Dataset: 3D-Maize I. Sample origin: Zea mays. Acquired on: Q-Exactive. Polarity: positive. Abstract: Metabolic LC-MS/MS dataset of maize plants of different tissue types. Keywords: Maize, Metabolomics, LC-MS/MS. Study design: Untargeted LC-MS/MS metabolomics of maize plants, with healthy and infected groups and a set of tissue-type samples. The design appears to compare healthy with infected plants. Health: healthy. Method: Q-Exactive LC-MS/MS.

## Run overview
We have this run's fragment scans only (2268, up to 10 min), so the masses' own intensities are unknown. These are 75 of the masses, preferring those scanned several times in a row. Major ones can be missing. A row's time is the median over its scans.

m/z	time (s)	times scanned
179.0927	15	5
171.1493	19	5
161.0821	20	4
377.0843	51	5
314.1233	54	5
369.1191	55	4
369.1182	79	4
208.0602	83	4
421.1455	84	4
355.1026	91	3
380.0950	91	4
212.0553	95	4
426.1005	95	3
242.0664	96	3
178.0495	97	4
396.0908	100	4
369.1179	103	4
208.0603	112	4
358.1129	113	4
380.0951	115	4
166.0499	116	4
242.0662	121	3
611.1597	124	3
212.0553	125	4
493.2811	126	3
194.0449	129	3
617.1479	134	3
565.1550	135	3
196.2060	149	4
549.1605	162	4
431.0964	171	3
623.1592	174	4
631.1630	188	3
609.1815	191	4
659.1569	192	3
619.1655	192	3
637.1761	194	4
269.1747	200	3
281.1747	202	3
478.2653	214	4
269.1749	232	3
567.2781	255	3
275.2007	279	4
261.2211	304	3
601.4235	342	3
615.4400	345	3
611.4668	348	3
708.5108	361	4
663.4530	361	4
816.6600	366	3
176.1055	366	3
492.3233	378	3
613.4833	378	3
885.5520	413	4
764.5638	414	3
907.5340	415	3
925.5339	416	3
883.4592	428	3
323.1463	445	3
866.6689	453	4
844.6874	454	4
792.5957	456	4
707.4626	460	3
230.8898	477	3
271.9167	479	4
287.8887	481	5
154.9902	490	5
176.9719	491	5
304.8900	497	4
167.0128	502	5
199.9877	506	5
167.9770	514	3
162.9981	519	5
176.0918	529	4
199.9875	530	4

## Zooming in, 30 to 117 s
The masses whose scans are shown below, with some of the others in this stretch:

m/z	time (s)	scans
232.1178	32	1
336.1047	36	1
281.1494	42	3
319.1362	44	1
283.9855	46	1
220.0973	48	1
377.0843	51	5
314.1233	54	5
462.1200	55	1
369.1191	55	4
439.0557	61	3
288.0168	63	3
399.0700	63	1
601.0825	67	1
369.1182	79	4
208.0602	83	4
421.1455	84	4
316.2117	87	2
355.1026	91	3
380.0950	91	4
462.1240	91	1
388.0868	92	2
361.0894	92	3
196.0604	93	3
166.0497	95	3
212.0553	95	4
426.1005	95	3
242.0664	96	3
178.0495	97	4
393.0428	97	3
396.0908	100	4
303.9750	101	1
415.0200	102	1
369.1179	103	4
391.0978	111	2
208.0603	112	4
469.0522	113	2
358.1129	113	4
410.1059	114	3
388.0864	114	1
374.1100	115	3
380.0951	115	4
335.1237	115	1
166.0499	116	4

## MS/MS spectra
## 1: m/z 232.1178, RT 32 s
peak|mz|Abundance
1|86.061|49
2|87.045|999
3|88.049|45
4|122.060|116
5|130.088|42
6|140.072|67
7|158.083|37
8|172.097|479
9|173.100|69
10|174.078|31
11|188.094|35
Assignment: Ion formula probably C10H18NO5+. This scan alone may not settle the call. Estimated probability 0.79.
Fragment ions: 172.097 C8H14NO3+; 122.060 C7H8NO+; 87.045 C4H7O2+
Structure candidates for C10H17NO5 [M+H]+, most likely first: 2-[acetyl(2-acetyloxyethyl)amino]ethyl acetate, CC(=O)OCCN(CCOC(C)=O)C(C)=O: 0.14; something else: 0.86

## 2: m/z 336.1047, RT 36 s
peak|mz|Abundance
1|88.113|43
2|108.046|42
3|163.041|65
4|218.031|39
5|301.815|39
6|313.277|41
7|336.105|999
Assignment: Ion C14H19NNaO7+, likely [M+Na]+ of C14H19NO7; structure open. Another ion of the same compound would help confirm this. Estimated probability 0.75.
Fragment ions: 336.105 precursor; 218.031 C7H8NO7+; 88.113 C5H14N+

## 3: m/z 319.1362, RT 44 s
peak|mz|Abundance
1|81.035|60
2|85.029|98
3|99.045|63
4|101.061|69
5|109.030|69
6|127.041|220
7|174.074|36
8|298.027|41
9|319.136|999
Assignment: By mass alone: 109.030 C6H5O2+, 101.061 C5H9O2+, 99.045 C5H7O2+, 85.029 C4H5O2+, 81.035 C5H5O+. No formula scored well. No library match.

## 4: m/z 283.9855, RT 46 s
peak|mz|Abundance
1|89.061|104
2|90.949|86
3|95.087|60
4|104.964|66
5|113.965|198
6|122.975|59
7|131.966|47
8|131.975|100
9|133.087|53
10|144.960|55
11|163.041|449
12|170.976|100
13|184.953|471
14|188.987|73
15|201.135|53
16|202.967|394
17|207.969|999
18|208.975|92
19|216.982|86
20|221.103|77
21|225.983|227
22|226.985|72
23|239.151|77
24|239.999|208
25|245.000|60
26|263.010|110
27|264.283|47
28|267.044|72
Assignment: Reads as inorganic or metal-containing ion. Estimated probability 0.80.

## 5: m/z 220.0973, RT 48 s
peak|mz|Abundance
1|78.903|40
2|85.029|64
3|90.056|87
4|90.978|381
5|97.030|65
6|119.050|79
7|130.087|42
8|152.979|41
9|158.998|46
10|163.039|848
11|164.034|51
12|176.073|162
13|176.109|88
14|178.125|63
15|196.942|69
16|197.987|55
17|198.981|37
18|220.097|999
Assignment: Precursor loses CO2 to 176.109. By mass alone: 130.087 C6H12NO2+, 90.056 C3H8NO2+, 85.029 C4H5O2+. No formula scored well. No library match.

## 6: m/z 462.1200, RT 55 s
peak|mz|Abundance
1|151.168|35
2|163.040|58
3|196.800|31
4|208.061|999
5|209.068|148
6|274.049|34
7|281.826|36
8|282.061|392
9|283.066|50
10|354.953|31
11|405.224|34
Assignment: Tentative formulas, best first: C22H24NO8S+ 0.16; C20H25NNaO8S+ 0.09. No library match.

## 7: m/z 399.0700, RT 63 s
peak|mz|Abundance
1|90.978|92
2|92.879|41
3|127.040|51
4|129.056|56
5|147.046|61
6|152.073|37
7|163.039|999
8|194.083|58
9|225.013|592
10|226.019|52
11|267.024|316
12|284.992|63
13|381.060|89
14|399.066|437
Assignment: By mass alone: 127.040 C6H7O3+. No formula scored well. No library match.

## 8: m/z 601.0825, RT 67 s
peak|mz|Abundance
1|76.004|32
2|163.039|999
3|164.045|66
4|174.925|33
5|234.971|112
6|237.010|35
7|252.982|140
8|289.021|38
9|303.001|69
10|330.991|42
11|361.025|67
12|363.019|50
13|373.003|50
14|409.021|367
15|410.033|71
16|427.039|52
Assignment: Tentative formulas, best first: C22H26NaO16S+ 0.80. The first would be C22H26O16S as [M+Na]+. If C22H26NaO16S+: assigned ions: 330.991 C9H8NaO12+, 163.039 C9H7O3+. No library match.

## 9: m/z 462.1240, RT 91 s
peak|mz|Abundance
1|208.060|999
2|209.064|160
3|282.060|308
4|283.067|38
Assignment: Ion formula probably C18H24NO13+. Estimated probability 0.57.
Fragment ions: 282.060 C12H12NO7+; 208.060 C10H10NO4+

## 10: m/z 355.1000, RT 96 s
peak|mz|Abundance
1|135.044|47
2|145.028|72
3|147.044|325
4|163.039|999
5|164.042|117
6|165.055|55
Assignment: [M+H]+ of C16H18O9, probably Chlorogenic Acid, O=C(C=Cc1ccc(O)c(O)c1)OC1CC(O)(C(=O)O)CC(O)C1O. Estimated probability 0.84. Likely class: Cinnamic acids and derivatives.
Fragment ions: 165.055 C9H9O3+ from *C(=O)C=Cc1ccc(O)c(O)c1; 163.039 C9H7O3+ caffeoyl acylium; 147.044 C9H7O2+ coumaroyl acylium; 145.028 C9H5O2+; 135.044 C8H7O2+ from *C=Cc1ccc(O)c(O)c1
Structure candidates for C16H18O9 [M+H]+, most likely first: Chlorogenic Acid, O=C(C=Cc1ccc(O)c(O)c1)OC1CC(O)(C(=O)O)CC(O)C1O: 0.84; Cryptochlorogenic acid, O=C(C=Cc1ccc(O)c(O)c1)OC1C(O)CC(O)(C(=O)O)CC1O: 0.04; something else: 0.12

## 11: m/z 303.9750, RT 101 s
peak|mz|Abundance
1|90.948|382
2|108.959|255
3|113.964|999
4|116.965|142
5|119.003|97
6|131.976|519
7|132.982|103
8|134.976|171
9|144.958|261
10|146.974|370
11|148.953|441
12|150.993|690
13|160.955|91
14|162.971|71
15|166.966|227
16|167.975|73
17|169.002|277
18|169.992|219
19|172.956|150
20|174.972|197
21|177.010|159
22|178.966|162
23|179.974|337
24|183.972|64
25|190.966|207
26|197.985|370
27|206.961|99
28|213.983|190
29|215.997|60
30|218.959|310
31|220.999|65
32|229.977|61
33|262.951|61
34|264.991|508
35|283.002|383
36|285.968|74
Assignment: Reads as inorganic or metal-containing ion. Estimated probability 0.80.

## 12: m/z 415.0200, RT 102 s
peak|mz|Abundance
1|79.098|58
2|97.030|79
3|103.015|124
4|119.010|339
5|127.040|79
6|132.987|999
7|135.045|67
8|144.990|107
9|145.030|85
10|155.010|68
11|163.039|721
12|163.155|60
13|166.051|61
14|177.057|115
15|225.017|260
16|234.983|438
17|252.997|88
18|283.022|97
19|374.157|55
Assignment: By mass alone: 97.030 C5H5O2+. Tentative formulas, best first: C16H10F3N2O6S+ 0.16; C11H16N2O11PS+ 0.09. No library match.

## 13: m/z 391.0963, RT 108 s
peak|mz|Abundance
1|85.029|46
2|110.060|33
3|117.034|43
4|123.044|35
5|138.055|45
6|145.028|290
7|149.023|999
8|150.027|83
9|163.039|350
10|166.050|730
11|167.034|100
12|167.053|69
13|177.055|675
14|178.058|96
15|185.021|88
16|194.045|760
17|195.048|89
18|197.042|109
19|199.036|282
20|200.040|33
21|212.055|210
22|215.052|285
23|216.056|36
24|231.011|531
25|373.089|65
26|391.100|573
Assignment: Tentative formulas, best first: C18H19N2O6S+ 0.57; C14H19N2O11+ 0.13. The first would be C18H18N2O6S as [M+H]+. If C18H19N2O6S+: peaks explained: 231.011 C12H7O3S+, 215.052 C13H11OS+, 212.055 C9H10NO5+, 199.036 C7H7N2O5+, 197.042 C13H9S+, 194.045 C9H8NO4+, 185.021 C6H5N2O5+, 177.055 C10H9O3+, 167.034 C8H7O4+, 166.050 C8H8NO3+, 163.039 C9H7O3+, 149.023 C8H5O3+, 145.028 C9H5O2+, 138.055 C7H8NO2+, 117.034 C8H5O+, 85.029 C4H5O2+. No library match.

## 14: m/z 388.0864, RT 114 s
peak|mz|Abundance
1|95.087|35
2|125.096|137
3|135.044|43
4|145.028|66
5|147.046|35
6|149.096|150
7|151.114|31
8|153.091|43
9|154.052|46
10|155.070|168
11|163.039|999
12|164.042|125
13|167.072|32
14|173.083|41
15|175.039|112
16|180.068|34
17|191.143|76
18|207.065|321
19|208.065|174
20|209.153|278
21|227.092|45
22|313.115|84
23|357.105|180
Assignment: Ion C15H18NO11+, likely [M+NH4]+ of C15H14O11; structure open. This scan alone may not settle the call. Estimated probability 0.84.
Fragment ions: 227.092 C11H15O5+; 207.065 C11H11O4+; 175.039 C10H7O3+; 163.039 C9H7O3+; 155.070 C8H11O3+; 153.091 C9H13O2+; 149.096 C10H13O+; 145.028 C9H5O2+; 135.044 C8H7O2+; 125.096 C8H13O+
Structure candidates for C15H14O11 [M+NH4]+, most likely first: 2-O-Caffeoylhydroxycitric acid, O=C(O)CC(O)(C(=O)O)C(OC(=O)C=Cc1ccc(O)c(O)c1)C(=O)O: 0.19; something else: 0.81

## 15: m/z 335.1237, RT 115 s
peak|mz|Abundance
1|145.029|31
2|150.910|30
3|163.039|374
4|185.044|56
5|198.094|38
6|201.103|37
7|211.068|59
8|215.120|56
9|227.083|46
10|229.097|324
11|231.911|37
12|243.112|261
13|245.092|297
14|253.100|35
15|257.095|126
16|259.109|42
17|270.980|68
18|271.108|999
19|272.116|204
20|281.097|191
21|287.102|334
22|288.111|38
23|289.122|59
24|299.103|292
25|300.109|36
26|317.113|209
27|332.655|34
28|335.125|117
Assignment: Ion C16H19N2O6+, likely [M+H]+ of C16H18N2O6; structure open. Estimated probability 0.84.
Fragment ions: 335.125 precursor; 317.113 C16H17N2O5+; 299.103 C16H15N2O4+; 287.102 C15H15N2O4+; 272.116 C15H16N2O3+•; 271.108 C15H15N2O3+; 259.109 C14H15N2O3+; 245.092 C13H13N2O3+; 243.112 C14H15N2O2+; 229.097 C13H13N2O2+; 227.083 C13H11N2O2+; 163.039 C9H7O3+

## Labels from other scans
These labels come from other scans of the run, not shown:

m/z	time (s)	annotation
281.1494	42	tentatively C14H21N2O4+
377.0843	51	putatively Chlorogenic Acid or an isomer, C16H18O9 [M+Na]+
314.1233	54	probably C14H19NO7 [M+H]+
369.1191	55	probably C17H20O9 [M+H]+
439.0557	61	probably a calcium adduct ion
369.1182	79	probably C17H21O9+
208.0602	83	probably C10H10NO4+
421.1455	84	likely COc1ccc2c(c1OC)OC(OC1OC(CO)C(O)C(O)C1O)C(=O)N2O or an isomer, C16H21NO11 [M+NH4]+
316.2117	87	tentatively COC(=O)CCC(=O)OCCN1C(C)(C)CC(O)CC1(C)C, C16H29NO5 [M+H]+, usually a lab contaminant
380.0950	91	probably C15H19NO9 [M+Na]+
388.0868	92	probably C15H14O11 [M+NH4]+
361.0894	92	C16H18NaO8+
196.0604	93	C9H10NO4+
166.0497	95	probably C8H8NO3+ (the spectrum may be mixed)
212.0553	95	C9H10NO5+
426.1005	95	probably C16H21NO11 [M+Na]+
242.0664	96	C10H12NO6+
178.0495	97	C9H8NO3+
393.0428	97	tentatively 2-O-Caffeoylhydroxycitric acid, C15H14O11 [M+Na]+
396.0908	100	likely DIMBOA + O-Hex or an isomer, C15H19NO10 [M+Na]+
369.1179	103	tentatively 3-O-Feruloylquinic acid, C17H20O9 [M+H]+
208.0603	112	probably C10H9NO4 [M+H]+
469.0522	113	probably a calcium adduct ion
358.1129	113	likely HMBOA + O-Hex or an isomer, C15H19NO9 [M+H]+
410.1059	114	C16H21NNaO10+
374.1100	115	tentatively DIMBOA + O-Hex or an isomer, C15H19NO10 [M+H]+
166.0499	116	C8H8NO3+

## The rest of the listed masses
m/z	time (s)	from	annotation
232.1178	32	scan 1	tentatively C10H18NO5+
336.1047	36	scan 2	probably C14H19NO7 [M+Na]+
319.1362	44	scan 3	no label
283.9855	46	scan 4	probably an inorganic or metal-containing ion
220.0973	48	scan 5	no label
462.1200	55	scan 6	no label
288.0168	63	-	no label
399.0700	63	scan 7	no label
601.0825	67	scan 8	no label
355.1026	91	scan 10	likely Chlorogenic Acid, C16H18O9 [M+H]+
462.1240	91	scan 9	tentatively C18H24NO13+
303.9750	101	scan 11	probably an inorganic or metal-containing ion
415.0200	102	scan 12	no label
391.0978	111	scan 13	no label
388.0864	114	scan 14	probably C15H14O11 [M+NH4]+
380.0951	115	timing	probably [M+Na]+ of the molecule that gives 358.1129 (likely HMBOA + O-Hex or an isomer)
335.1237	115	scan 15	probably C16H18N2O6 [M+H]+

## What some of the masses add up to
- At 113 s, 2 masses probably come from one molecule, likely HMBOA + O-Hex or an isomer (C15H19NO9): 358.1129 [M+H]+ and 380.0951 [M+Na]+.